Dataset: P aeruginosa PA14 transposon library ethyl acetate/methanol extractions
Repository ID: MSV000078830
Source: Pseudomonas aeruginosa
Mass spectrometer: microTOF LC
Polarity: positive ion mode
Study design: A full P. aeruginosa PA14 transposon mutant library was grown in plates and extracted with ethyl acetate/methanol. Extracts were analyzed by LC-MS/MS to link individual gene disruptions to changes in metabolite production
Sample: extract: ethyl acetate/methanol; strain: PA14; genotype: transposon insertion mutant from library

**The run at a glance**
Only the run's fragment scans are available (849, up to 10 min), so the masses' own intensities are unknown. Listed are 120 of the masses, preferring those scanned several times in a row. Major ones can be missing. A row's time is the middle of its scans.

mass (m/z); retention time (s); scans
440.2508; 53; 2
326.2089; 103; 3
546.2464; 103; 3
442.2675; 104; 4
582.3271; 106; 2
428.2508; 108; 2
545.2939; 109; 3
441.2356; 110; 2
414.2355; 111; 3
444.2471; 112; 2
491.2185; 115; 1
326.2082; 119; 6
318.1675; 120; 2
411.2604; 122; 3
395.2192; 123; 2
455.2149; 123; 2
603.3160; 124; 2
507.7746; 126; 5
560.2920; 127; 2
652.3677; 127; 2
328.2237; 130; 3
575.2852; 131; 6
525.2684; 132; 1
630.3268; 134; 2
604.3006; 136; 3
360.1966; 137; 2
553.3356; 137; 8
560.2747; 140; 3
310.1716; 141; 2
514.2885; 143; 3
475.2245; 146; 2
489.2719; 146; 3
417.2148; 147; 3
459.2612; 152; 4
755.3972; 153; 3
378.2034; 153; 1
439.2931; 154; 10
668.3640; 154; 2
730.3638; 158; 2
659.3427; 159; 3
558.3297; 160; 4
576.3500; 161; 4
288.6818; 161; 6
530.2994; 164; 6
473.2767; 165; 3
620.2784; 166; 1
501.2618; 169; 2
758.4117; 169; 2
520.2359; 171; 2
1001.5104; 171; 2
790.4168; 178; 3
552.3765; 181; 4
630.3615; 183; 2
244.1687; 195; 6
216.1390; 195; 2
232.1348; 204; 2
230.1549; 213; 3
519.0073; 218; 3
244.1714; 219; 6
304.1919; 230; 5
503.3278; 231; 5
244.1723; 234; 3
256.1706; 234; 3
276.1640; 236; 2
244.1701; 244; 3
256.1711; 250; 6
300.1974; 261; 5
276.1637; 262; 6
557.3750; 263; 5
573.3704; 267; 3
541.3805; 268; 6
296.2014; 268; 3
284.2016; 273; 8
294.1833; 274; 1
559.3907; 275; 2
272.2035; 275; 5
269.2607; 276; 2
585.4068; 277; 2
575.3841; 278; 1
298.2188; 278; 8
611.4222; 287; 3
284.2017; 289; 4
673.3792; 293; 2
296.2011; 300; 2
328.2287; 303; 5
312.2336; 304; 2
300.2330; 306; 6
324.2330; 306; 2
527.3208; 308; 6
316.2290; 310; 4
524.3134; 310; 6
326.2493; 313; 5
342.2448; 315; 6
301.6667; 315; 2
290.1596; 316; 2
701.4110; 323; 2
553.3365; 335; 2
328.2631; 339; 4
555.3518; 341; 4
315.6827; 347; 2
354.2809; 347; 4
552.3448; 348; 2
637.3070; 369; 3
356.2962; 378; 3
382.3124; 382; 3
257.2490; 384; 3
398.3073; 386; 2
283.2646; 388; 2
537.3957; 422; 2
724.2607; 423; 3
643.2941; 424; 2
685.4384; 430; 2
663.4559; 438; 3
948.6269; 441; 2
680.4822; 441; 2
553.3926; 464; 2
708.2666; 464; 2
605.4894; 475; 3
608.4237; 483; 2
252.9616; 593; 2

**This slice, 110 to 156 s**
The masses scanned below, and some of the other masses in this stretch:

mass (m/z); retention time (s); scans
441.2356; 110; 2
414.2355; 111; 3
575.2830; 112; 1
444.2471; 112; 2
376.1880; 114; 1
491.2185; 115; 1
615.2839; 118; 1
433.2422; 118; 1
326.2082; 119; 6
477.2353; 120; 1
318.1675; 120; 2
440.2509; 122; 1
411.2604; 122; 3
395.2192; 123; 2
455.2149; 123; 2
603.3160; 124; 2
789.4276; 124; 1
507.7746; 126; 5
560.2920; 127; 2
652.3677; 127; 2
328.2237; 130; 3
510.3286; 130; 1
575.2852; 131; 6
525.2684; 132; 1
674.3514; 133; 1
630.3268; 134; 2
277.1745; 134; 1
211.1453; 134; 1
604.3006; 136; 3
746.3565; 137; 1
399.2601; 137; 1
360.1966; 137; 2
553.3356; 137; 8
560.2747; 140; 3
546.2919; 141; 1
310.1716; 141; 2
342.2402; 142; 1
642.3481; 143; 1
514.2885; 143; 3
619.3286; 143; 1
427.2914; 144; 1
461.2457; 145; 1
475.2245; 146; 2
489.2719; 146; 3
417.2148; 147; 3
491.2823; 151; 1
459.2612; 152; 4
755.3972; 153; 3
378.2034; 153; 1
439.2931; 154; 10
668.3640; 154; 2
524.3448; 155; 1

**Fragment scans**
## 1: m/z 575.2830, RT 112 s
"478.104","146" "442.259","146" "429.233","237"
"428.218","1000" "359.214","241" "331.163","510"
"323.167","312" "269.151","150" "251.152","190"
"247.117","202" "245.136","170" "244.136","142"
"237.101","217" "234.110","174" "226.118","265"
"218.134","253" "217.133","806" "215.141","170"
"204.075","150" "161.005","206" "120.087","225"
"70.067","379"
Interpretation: Tentatively NC(=O)CCC(NC(=O)C1CCCN1C(=O)C1CCCN1C(=O)C(N)Cc1ccccc1)C(=O)NC(CO)C(=O)O or a related isomer (C27H38N6O8, [M+H]+). Likely class: Polypeptides. A better scan would help confirm this.
Assigned peaks:
226.118: C10H16N3O3+
217.133: C13H17N2O+
70.067: C4H8N+

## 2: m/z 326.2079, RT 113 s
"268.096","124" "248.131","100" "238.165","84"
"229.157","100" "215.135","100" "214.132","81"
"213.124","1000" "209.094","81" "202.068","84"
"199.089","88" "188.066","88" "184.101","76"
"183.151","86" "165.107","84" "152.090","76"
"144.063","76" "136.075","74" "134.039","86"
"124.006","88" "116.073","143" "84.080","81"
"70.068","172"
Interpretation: Tentative composition C16H28N3O4+.
Structure candidates for C16H27N3O4 [M+H]+, most likely first:
Ile-Pro-Pro, CCC(C)C(N)C(=O)N1CCCC1C(=O)N1CCCC1C(=O)O: 0.32
Leu-Pro-Pro, CC(C)CC(N)C(=O)N1CCCC1C(=O)N1CCCC1C(=O)O: 0.25
other: 0.43
Assigned peaks:
248.131: C14H18NO3+
213.124: C10H17N2O3+
188.066: C6H10N3O4+
183.151: C10H19N2O+
152.090: C5H14NO4+
136.075: C8H10NO+
84.080: C5H10N+

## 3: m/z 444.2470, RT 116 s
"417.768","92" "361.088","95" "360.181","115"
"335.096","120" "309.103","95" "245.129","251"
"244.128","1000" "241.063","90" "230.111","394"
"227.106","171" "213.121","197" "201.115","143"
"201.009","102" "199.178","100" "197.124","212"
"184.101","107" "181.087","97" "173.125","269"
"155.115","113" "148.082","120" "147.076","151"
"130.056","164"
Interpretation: C19H34N5O7+; most likely C19H33N5O7 as [M+H]+. No structure assigned. A better scan would help confirm this.
Structure candidates for C19H33N5O7 [M+H]+, most likely first:
CC(C)C(NC(=O)C(N)C(C)O)C(=O)N1CCCC1C(=O)NC(CCC(N)=O)C(=O)O (in silico): 0.07
CCC(C)C(NC(=O)C(N)CO)C(=O)N1CCCC1C(=O)NC(CCC(N)=O)C(=O)O (in silico): 0.05
other: 0.88
Assigned peaks:
227.106: C15H15O2+
201.115: C11H13N4+
197.124: C5H17N4O4+
181.087: C10H13O3+
147.076: C5H11N2O3+

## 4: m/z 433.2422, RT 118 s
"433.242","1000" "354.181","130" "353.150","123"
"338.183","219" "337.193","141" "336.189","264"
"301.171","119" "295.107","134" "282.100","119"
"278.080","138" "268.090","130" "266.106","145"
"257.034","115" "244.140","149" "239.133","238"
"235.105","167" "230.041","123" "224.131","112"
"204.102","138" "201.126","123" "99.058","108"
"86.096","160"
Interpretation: Tentative composition C20H34N4NaO5+. This ion alone may not settle the call.
Assigned peaks:
433.242: C20H34N4NaO5+ (precursor)
301.171: C12H26N2NaO5+
244.140: C12H19N3NaO+
239.133: C7H19N4O5+
230.041: C10H9NNaO4+
204.102: C12H14NO2+
86.096: C5H12N+

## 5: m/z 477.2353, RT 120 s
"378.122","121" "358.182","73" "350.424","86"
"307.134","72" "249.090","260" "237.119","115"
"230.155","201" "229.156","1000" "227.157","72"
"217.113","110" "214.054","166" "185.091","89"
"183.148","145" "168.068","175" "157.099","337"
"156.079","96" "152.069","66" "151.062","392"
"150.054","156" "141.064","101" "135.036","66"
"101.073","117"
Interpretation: C20H37N4O7S+; most likely C20H36N4O7S as [M+H]+. No structure assigned. A better scan would help confirm this.
Assigned peaks:
217.113: C8H17N4OS+
214.054: C9H12NO3S+
185.091: C8H13N2O3+
183.148: C10H19N2O+
168.068: C5H14NO3S+
157.099: C7H13N2O2+
156.079: C11H10N+
151.062: C6H7N4O+
141.064: C6H9N2O2+

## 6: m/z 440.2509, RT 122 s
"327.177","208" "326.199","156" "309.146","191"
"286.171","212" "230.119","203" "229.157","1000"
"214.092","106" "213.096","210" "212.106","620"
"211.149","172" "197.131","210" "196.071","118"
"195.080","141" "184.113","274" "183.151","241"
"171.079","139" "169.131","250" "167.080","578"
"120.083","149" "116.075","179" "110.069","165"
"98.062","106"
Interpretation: C20H34N5O6+; most likely C20H33N5O6 as [M+H]+. No structure assigned. A better scan would help confirm this.
Assigned peaks:
327.177: C17H27O6+
309.146: C15H21N2O5+
286.171: C8H24N5O6+
230.119: C14H16NO2+
214.092: C7H12N5O3+
213.096: C8H13N4O3+
212.106: C14H14NO+
211.149: C16H19+
197.131: C15H17+
196.071: C8H10N3O3+
195.080: C14H11O+
184.113: C13H14N+
183.151: C10H19N2O+
171.079: C12H11O+

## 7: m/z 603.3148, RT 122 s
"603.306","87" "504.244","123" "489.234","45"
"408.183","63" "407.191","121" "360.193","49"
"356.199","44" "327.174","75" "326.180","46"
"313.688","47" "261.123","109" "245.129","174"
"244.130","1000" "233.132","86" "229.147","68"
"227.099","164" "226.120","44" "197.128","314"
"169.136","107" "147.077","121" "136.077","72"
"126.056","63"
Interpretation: [M+H]+ of C29H42N6O8; probably CC(C)C(N)C(=O)N1CCCC1C(=O)NC(Cc1ccc(O)cc1)C(=O)N1CCCC1C(=O)NC(CCC(N)=O)C(=O)O or a near isomer. Likely class: Polypeptides.
Assigned peaks:
603.306: C29H43N6O8+ (precursor)
504.244: C24H34N5O7+ (C5H9NO lost)
489.234: C24H33N4O7+
408.183: C24H26NO5+
261.123: C14H17N2O3+
245.129: C14H17N2O2+
244.130: C10H18N3O4+
233.132: C18H17+
229.147: C13H17N4+
227.099: C5H15N4O6+
197.128: C10H17N2O2+
147.077: C5H11N2O3+
136.077: C8H10NO+
126.056: C6H8NO2+

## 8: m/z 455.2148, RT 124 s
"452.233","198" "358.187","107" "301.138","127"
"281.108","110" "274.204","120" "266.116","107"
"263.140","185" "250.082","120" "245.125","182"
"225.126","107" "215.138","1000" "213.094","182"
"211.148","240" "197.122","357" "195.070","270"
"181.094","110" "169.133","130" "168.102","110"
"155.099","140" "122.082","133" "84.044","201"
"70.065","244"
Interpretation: C20H31N4O8+; most likely C20H30N4O8 as [M+H]+. No structure assigned. Likely class: Polypeptides. A better scan would help confirm this.
Structure candidates for C20H30N4O8 [M+H]+, most likely first:
CC(C)C(NC(=O)C1CCCN1C(=O)C(CCC(=O)O)NC(=O)C1CCC(=O)N1)C(=O)O (in silico): 0.18
other: 0.82
Assigned peaks:
358.187: C17H28NO7+ (C3H3N3O lost)
281.108: C8H17N4O7+
250.082: C11H12N3O4+
245.125: C9H17N4O4+
225.126: C16H17O+
215.138: C10H19N2O3+
211.148: C16H19+
197.122: C5H17N4O4+
181.094: C4H13N4O4+
169.133: C9H17N2O+
168.102: C9H14NO2+
122.082: C4H12NO3+
84.044: C4H6NO+
70.065: C4H8N+

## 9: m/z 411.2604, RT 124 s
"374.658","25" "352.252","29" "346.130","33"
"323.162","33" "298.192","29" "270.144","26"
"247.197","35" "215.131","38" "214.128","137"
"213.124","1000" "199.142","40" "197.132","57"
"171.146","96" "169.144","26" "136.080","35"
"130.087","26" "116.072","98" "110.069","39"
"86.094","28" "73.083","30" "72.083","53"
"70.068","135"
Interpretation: [M+H]+ of C20H34N4O5; probably CC(C)C(N)C(=O)NC(C(=O)N1CCCC1C(=O)N1CCCC1C(=O)O)C(C)C or a near isomer. Likely class: Polypeptides.
Assigned peaks:
213.124: C10H17N2O3+
199.142: C10H19N2O2+
197.132: C15H17+
116.072: C5H10NO2+
72.083: C4H10N+

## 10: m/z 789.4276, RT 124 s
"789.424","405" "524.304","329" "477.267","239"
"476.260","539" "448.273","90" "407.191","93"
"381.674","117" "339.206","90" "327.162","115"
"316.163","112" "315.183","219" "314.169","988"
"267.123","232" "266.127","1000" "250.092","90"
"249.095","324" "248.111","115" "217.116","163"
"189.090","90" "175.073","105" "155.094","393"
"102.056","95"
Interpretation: C36H57N10O10+; most likely C36H56N10O10 as [M+H]+. No structure assigned. Likely class: Polypeptides.
Structure candidates for C36H56N10O10 [M+H]+, most likely first:
CCC(C)C(NC(=O)C1CCCN1C(=O)C(CCC(N)=O)NC(=O)C(N)Cc1cnc[nH]1)C(=O)N1CCCC1C(=O)N1CCCC1C(=O)NC(C(=O)O)C(C)O (in silico): 0.08
CC(C)CC(NC(=O)C1CCCN1C(=O)C(CCC(N)=O)NC(=O)C(N)Cc1cnc[nH]1)C(=O)N1CCCC1C(=O)N1CCCC1C(=O)NC(C(=O)O)C(C)O (in silico): 0.06
other: 0.86
Assigned peaks:
789.424: C36H57N10O10+ (precursor)
155.094: C6H11N4O+
102.056: C4H8NO2+

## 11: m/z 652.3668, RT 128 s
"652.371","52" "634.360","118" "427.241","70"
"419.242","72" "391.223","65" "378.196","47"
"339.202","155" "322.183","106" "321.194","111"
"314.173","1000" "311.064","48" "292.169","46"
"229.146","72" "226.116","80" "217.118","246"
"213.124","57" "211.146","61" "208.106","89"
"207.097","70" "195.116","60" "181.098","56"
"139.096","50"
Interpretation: C30H50N7O9+; most likely C30H49N7O9 as [M+H]+. No structure assigned. Likely class: Polypeptides. A better scan would help confirm this.
Structure candidates for C30H49N7O9 [M+H]+, most likely first:
CC(C)CC(NC(=O)C1CCCN1C(=O)C(N)CCC(N)=O)C(=O)N1CCCC1C(=O)N1CCCC1C(=O)NC(C(=O)O)C(C)O (in silico): 0.11
other: 0.89
Assigned peaks:
652.371: C30H50N7O9+ (precursor)
634.360: C30H48N7O8+ (H2O lost)
229.146: C13H17N4+
213.124: C10H17N2O3+
195.116: C15H15+
181.098: C9H13N2O2+

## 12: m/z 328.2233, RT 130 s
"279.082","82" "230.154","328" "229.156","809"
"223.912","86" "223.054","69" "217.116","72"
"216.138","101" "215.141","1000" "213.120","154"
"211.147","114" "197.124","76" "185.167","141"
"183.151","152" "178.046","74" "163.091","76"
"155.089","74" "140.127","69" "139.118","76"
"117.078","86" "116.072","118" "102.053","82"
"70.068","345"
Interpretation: Tentative composition C16H30N3O4+.
Structure candidates for C16H29N3O4 [M+H]+, most likely first:
Ile-Pro-Val, CCC(C)C(N)C(=O)N1CCCC1C(=O)NC(C(=O)O)C(C)C: 0.18
CCC(C)C(NC(=O)C1CCCN1C(=O)C(N)C(C)C)C(=O)O: 0.13
Diprotin B, CC(C)CC(NC(=O)C1CCCN1C(=O)C(N)C(C)C)C(=O)O: 0.12
Leu-Pro-Val, CC(C)CC(N)C(=O)N1CCCC1C(=O)NC(C(=O)O)C(C)C: 0.04
other: 0.53
Assigned peaks:
230.154: C15H20NO+
229.156: C11H21N2O3+ (C5H9NO lost)
217.116: C9H17N2O4+
216.138: C14H18NO+
185.167: C10H21N2O+
183.151: C10H19N2O+
116.072: C5H10NO2+
102.053: C4H8NO2+

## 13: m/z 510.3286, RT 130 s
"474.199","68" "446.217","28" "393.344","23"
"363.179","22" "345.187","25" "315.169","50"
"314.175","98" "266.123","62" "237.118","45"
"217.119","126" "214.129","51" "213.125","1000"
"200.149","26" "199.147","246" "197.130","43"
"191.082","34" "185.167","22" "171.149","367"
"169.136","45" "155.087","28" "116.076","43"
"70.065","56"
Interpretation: Tentatively CC(C)C(N)C(=O)NC(C(=O)NC(C(=O)N1CCCC1C(=O)N1CCCC1C(=O)O)C(C)C)C(C)C or a related isomer (C25H43N5O6, [M+H]+). Likely class: Polypeptides. A better scan would help confirm this.
Assigned peaks:
315.169: C13H23N4O5+
266.123: C11H16N5O3+
237.118: C7H17N4O5+
217.119: C9H17N2O4+
199.147: C15H19+
197.130: C10H17N2O2+
171.149: C9H19N2O+
70.065: C4H8N+

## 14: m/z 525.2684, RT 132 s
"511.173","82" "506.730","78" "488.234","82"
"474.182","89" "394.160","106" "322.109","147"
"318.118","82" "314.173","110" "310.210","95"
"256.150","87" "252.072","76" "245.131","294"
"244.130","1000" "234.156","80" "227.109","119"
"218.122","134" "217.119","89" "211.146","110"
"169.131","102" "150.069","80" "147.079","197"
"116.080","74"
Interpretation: C23H37N6O8+; most likely C23H36N6O8 as [M+H]+. No structure assigned. Likely class: Polypeptides. A better scan would help confirm this.
Assigned peaks:
394.160: C18H24N3O7+
256.150: C8H22N3O6+
244.130: C10H18N3O4+
234.156: C8H20N5O3+
147.079: C10H11O+

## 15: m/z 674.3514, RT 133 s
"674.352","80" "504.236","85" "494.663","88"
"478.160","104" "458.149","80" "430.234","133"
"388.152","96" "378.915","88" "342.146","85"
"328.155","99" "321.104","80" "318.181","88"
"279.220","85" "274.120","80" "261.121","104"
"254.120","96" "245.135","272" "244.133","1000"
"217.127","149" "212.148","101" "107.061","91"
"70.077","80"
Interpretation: C30H49N7NaO9+; most likely C30H49N7O9 as [M+Na]+. No structure assigned. This ion alone may not settle the call.
Assigned peaks:
674.352: C30H49N7NaO9+ (precursor)
458.149: C20H25N3NaO8+
107.061: C6H7N2+

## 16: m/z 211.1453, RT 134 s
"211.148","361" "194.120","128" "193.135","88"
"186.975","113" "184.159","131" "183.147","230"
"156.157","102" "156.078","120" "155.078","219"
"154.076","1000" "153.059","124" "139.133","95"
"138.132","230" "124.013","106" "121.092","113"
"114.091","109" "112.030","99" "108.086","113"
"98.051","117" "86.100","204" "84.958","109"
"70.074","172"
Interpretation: Tentative composition C11H19N2O2+. Much of the strong signal is not assigned to this ion.

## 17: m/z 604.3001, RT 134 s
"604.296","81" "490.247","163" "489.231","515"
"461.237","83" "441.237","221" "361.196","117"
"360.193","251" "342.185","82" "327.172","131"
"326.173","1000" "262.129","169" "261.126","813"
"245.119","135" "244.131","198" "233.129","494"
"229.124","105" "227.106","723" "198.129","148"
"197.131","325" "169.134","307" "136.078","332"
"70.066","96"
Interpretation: Tentative composition C29H42N5O9+. A better scan would help confirm this.
Structure candidates for C29H41N5O9 [M+H]+, most likely first:
beta-casochemotide-1, CC(C)C(NC(=O)C1CCCN1C(=O)C(N)Cc1ccc(O)cc1)C(=O)NC(CCC(=O)O)C(=O)N1CCCC1C(=O)O: 0.45
other: 0.55
Assigned peaks:
604.296: C29H42N5O9+ (precursor)
489.231: C24H33N4O7+
461.237: C23H33N4O6+
342.185: C12H28N3O8+
245.119: C15H17O3+
233.129: C13H17N2O2+
229.124: C15H17O2+
227.106: C15H15O2+
198.129: C14H16N+
197.131: C15H17+
169.134: C9H17N2O+
70.066: C4H8N+

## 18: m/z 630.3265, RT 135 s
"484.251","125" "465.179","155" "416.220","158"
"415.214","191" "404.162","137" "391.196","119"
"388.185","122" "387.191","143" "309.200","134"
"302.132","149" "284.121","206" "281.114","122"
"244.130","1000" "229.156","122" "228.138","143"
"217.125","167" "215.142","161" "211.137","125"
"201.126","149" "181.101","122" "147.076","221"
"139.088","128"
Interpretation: C30H44N7O8+; most likely C30H43N7O8 as [M+H]+. No structure assigned. Likely class: Polypeptides. A better scan would help confirm this.
Structure candidates for C30H43N7O8 [M+H]+, most likely first:
NCCCCC(NC(=O)C1CCC(=O)N1)C(=O)NC(Cc1ccccc1)C(=O)N1CCCC1C(=O)NC(CCC(N)=O)C(=O)O (in silico): 0.21
other: 0.79
Assigned peaks:
228.138: C15H18NO+
215.142: C15H19O+
201.126: C14H17O+
181.101: C14H13+
147.076: C5H11N2O3+
139.088: C7H11N2O+

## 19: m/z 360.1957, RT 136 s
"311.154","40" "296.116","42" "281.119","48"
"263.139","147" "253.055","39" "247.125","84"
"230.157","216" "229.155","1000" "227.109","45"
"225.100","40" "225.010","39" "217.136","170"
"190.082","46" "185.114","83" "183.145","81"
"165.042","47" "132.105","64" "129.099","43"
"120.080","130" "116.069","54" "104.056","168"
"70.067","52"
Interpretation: C16H30N3O4S+; most likely C16H29N3O4S as [M+H]+. No structure assigned.
Structure candidates for C16H29N3O4S [M+H]+, most likely first:
Met-Pro-Ile, CCC(C)C(NC(=O)C1CCCN1C(=O)C(N)CCSC)C(=O)O: 0.26
Met-Pro-Leu, CSCCC(N)C(=O)N1CCCC1C(=O)NC(CC(C)C)C(=O)O: 0.21
other: 0.53
Assigned peaks:
281.119: C15H21O3S+
263.139: C14H19N2O3+
247.125: C14H19N2S+
229.155: C11H21N2O3+
227.109: C12H19O2S+
217.136: C10H21N2OS+
190.082: C6H12N3O4+
120.080: C8H10N+
70.067: C4H8N+

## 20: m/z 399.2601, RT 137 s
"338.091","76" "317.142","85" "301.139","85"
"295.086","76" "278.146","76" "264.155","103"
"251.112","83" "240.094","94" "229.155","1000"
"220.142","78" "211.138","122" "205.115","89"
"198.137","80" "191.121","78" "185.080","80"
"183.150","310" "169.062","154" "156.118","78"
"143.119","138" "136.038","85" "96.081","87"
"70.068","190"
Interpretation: Tentative composition C19H35N4O5+.
Structure candidates for C19H34N4O5 [M+H]+, most likely first:
CCC(C)C(NC(=O)C1CCCN1C(=O)C(NC(=O)C(C)N)C(C)C)C(=O)O: 0.18
CCC(C)C(NC(=O)C1CCCN1C(=O)C(CC(C)C)NC(=O)CN)C(=O)O (in silico): 0.03
other: 0.79
Assigned peaks:
264.155: C10H22N3O5+
229.155: C11H21N2O3+
211.138: C6H19N4O4+
183.150: C10H19N2O+
169.062: C7H9N2O3+
143.119: C7H15N2O+
136.038: C7H6NO2+
96.081: C6H10N+

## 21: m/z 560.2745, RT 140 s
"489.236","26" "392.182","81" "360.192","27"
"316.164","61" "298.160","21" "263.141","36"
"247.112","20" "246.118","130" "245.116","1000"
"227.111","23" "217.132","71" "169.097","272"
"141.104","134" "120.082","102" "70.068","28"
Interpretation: [M+H]+ of C27H37N5O8; probably CC(N)C(=O)N1CCCC1C(=O)NC(Cc1ccccc1)C(=O)N1CCCC1C(=O)NC(CCC(=O)O)C(=O)O or a near isomer. Likely class: Polypeptides.
Assigned peaks:
169.097: C8H13N2O2+
141.104: C7H13N2O+
120.082: C8H10N+

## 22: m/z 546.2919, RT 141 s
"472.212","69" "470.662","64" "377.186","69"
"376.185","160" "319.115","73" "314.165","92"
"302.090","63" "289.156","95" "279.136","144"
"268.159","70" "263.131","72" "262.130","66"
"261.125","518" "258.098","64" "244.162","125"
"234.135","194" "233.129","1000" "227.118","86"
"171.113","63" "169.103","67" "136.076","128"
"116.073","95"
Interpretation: Tentatively CC(N)C(=O)NC(C(=O)N1CCCC1C(=O)NC(Cc1ccc(O)cc1)C(=O)N1CCCC1C(=O)O)C(C)C or a related isomer (C27H39N5O7, [M+H]+). Likely class: Polypeptides. A better scan would help confirm this.
Assigned peaks:
472.212: C24H30N3O7+ (C3H10N2 lost)
319.115: C17H19O6+
302.090: C13H12N5O4+
268.159: C8H22N5O5+
233.129: C13H17N2O2+
227.118: C14H15N2O+
171.113: C8H15N2O2+
136.076: C8H10NO+

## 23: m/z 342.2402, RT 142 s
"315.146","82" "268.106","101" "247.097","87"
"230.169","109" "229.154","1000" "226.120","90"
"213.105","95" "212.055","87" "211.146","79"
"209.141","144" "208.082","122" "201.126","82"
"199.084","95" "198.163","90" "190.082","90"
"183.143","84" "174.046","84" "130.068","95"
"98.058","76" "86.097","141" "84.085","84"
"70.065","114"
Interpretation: Tentatively diprotin A, CCC(C)C(N)C(=O)N1CCCC1C(=O)NC(C(=O)O)C(C)CC or a related isomer (C17H31N3O4, [M+H]+).
Structure candidates for C17H31N3O4 [M+H]+, most likely first:
diprotin A, CCC(C)C(N)C(=O)N1CCCC1C(=O)NC(C(=O)O)C(C)CC: 0.41
Ile-Pro-Leu, CCC(C)C(N)C(=O)N1CCCC1C(=O)NC(CC(C)C)C(=O)O: 0.06
other: 0.53
Assigned peaks:
229.154: C11H21N2O3+
226.120: C10H16N3O3+
201.126: C14H17O+
190.082: C6H12N3O4+
98.058: C5H8NO+
86.097: C5H12N+
70.065: C4H8N+

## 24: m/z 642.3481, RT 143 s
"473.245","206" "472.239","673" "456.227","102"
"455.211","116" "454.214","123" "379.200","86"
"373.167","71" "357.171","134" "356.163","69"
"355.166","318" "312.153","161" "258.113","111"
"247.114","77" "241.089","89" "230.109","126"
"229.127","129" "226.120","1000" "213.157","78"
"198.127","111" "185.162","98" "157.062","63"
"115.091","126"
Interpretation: C28H48N7O10+; most likely C28H47N7O10 as [M+H]+. No structure assigned. A better scan would help confirm this.
Assigned peaks:
356.163: C12H26N3O9+
198.127: C14H16N+
157.062: C6H9N2O3+

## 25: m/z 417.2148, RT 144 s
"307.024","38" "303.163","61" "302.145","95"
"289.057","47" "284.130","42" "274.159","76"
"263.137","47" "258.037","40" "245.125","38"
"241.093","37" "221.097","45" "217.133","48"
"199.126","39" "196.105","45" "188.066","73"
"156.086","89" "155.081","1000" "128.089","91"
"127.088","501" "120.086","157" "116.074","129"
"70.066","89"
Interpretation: Tentative composition C21H29N4O5+.
Structure candidates for C21H28N4O5 [M+H]+, most likely first:
NCC(=O)N1CCCC1C(=O)NC(Cc1ccccc1)C(=O)N1CCCC1C(=O)O (in silico): 0.09
NCC(=O)N1CCCC1C(=O)N1CCCC1C(=O)NC(Cc1ccccc1)C(=O)O (in silico): 0.04
other: 0.87
Assigned peaks:
289.057: C12H9N4O5+
284.130: C17H18NO3+
274.159: C20H20N+
258.037: C13H8NO5+
221.097: C16H13O+
217.133: C13H17N2O+
188.066: C6H10N3O4+
155.081: C7H11N2O2+
127.088: C6H11N2O+
70.066: C4H8N+

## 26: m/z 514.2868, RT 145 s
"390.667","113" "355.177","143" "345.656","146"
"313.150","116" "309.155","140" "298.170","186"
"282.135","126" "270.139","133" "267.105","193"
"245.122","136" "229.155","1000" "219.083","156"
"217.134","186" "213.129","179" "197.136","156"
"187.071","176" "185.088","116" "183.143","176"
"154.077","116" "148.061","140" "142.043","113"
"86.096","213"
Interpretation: C23H40N5O8+; most likely C23H39N5O8 as [M+H]+. No structure assigned. A better scan would help confirm this.
Assigned peaks:
313.150: C13H21N4O5+
298.170: C9H24N5O6+
270.139: C7H20N5O6+
267.105: C10H19O8+
245.122: C9H17N4O4+
229.155: C11H21N2O3+
219.083: C16H11O+
217.134: C13H17N2O+
213.129: C15H17O+
187.071: C7H11N2O4+
86.096: C5H12N+

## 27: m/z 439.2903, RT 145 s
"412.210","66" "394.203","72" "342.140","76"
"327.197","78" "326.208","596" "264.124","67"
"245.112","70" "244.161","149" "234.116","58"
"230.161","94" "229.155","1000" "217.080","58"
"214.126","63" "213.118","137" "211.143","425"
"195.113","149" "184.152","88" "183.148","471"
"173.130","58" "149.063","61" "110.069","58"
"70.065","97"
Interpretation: Tentative composition C22H39N4O5+.
Structure candidates for C22H38N4O5 [M+H]+, most likely first:
CC(C)CC(N)C(=O)N1CCCC1C(=O)N1CCCC1C(=O)NC(CC(C)C)C(=O)O: 0.05
CCC(C)C(N)C(=O)N1CCCC1C(=O)N1CCCC1C(=O)NC(C(=O)O)C(C)CC (in silico): 0.04
CCC(C)C(N)C(=O)N1CCCC1C(=O)N1CCCC1C(=O)NC(CC(C)C)C(=O)O (in silico): 0.03
other: 0.88
Assigned peaks:
264.124: C14H18NO4+
245.112: C10H17N2O5+
229.155: C11H21N2O3+
217.080: C8H13N2O5+
213.118: C5H17N4O5+
211.143: C11H19N2O2+
195.113: C10H15N2O2+
183.148: C10H19N2O+
70.065: C4H8N+

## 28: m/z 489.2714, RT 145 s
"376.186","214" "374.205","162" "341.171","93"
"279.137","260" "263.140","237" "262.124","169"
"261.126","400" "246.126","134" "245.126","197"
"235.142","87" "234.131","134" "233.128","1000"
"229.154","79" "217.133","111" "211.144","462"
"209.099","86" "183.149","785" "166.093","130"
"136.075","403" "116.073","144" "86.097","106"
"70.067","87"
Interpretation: C25H37N4O6+; most likely C25H36N4O6 as [M+H]+. No structure assigned. A better scan would help confirm this.
Structure candidates for C25H36N4O6 [M+H]+, most likely first:
CC(C)CC(N)C(=O)N1CCCC1C(=O)NC(Cc1ccc(O)cc1)C(=O)N1CCCC1C(=O)O: 0.24
CCC(C)C(N)C(=O)N1CCCC1C(=O)NC(Cc1ccc(O)cc1)C(=O)N1CCCC1C(=O)O (in silico): 0.04
other: 0.72
Assigned peaks:
376.186: C19H26N3O5+
374.205: C20H28N3O4+
263.140: C14H19N2O3+
262.124: C18H16NO+
233.128: C13H17N2O2+
229.154: C11H21N2O3+
217.133: C13H17N2O+
211.144: C11H19N2O2+
183.149: C10H19N2O+
136.075: C8H10NO+
86.097: C5H12N+
70.067: C4H8N+

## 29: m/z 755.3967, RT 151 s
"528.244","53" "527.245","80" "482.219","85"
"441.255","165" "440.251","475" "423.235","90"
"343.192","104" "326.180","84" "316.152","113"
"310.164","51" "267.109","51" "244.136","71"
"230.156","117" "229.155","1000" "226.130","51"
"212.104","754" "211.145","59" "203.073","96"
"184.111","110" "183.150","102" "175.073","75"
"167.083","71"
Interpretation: C33H55N8O12+; most likely C33H54N8O12 as [M+H]+. No structure assigned.
Assigned peaks:
229.155: C11H21N2O3+
212.104: C9H14N3O3+
211.145: C11H19N2O2+
184.111: C13H14N+
183.150: C10H19N2O+
167.083: C8H11N2O2+

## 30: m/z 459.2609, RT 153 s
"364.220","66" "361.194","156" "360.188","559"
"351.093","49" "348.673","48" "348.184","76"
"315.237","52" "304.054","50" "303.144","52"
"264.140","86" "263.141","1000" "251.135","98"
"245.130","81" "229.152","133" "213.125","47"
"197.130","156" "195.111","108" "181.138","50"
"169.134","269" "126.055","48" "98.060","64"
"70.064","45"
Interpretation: Tentative composition C24H35N4O5+. A better scan would help confirm this.
Structure candidates for C24H34N4O5 [M+H]+, most likely first:
CC(C)C(N)C(=O)N1CCCC1C(=O)N1CCCC1C(=O)NC(Cc1ccccc1)C(=O)O (in silico): 0.07
CC(C)C(NC(=O)C1CCCN1)C(=O)N1CCCC1C(=O)NC(Cc1ccccc1)C(=O)O (in silico): 0.03
other: 0.90
Assigned peaks:
364.220: C19H30N3O4+ (C5H5NO lost)
361.194: C23H25N2O2+
360.188: C19H26N3O4+ (C5H9NO lost)
303.144: C15H19N4O3+
264.140: C18H18NO+
251.135: C8H19N4O5+
229.152: C11H21N2O3+
169.134: C9H17N2O+
126.055: C6H8NO2+
98.060: C5H8NO+
70.064: C4H8N+

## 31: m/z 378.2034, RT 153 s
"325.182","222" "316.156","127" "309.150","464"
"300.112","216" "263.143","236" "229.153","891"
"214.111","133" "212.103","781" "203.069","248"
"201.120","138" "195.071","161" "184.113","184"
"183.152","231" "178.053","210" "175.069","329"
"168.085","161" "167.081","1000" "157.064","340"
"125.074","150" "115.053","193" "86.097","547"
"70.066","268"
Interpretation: Likely magnesium adduct ion: MgC18H30N2O5+.

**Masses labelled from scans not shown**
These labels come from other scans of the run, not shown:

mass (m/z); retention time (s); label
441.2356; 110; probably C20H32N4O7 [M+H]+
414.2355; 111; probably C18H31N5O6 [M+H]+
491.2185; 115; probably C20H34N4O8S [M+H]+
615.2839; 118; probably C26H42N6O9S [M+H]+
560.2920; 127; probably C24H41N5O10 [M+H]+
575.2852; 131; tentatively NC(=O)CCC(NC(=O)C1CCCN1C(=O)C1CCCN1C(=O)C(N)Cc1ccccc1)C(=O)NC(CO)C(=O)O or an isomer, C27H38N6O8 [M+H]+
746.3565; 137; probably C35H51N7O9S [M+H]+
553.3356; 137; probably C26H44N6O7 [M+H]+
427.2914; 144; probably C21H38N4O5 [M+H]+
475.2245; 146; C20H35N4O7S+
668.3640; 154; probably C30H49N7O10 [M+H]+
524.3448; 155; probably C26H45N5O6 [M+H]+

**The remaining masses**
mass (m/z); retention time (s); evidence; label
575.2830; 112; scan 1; tentatively NC(=O)CCC(NC(=O)C1CCCN1C(=O)C1CCCN1C(=O)C(N)Cc1ccccc1)C(=O)NC(CO)C(=O)O or an isomer, C27H38N6O8 [M+H]+
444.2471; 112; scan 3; probably C19H33N5O7 [M+H]+
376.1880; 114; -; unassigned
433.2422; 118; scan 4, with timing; probably [M+Na]+ of the molecule that gives 411.2604 (C20H34N4O5)
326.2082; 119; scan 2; tentatively C16H28N3O4+
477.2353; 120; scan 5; probably C20H36N4O7S [M+H]+
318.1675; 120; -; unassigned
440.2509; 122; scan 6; probably C20H33N5O6 [M+H]+
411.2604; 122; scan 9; likely CC(C)C(N)C(=O)NC(C(=O)N1CCCC1C(=O)N1CCCC1C(=O)O)C(C)C or an isomer, C20H34N4O5 [M+H]+
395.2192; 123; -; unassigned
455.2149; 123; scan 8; probably C20H30N4O8 [M+H]+
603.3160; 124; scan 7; likely CC(C)C(N)C(=O)N1CCCC1C(=O)NC(Cc1ccc(O)cc1)C(=O)N1CCCC1C(=O)NC(CCC(N)=O)C(=O)O or an isomer, C29H42N6O8 [M+H]+
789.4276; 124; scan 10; probably C36H56N10O10 [M+H]+
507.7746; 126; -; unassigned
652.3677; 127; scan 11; probably C30H49N7O9 [M+H]+
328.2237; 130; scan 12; tentatively C16H30N3O4+
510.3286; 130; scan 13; tentatively CC(C)C(N)C(=O)NC(C(=O)NC(C(=O)N1CCCC1C(=O)N1CCCC1C(=O)O)C(C)C)C(C)C or an isomer, C25H43N5O6 [M+H]+
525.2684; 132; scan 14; probably C23H36N6O8 [M+H]+
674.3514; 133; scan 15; probably C30H49N7O9 [M+Na]+
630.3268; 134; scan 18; probably C30H43N7O8 [M+H]+
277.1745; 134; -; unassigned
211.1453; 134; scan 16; tentatively C11H19N2O2+ (the spectrum may be mixed)
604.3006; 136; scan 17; tentatively C29H42N5O9+
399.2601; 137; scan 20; tentatively C19H35N4O5+
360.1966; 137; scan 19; probably C16H29N3O4S [M+H]+
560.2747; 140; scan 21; likely CC(N)C(=O)N1CCCC1C(=O)NC(Cc1ccccc1)C(=O)N1CCCC1C(=O)NC(CCC(=O)O)C(=O)O or an isomer, C27H37N5O8 [M+H]+
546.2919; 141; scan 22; tentatively CC(N)C(=O)NC(C(=O)N1CCCC1C(=O)NC(Cc1ccc(O)cc1)C(=O)N1CCCC1C(=O)O)C(C)C or an isomer, C27H39N5O7 [M+H]+
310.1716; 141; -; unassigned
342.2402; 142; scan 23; tentatively diprotin A or an isomer, C17H31N3O4 [M+H]+
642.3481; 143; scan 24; probably C28H47N7O10 [M+H]+
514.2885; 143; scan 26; probably C23H39N5O8 [M+H]+
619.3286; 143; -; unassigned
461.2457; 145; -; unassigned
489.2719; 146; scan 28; probably C25H36N4O6 [M+H]+
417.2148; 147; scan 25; tentatively C21H29N4O5+
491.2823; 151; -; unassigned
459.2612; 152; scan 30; tentatively C24H35N4O5+
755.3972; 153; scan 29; probably C33H54N8O12 [M+H]+
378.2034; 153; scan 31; probably a magnesium adduct ion
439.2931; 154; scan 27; tentatively C22H39N4O5+

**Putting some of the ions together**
- At 122 s, 2 masses probably come from one molecule, likely CC(C)C(N)C(=O)NC(C(=O)N1CCCC1C(=O)N1CCCC1C(=O)O)C(C)C or an isomer (C20H34N4O5): 411.2604 [M+H]+ and 433.2422 [M+Na]+.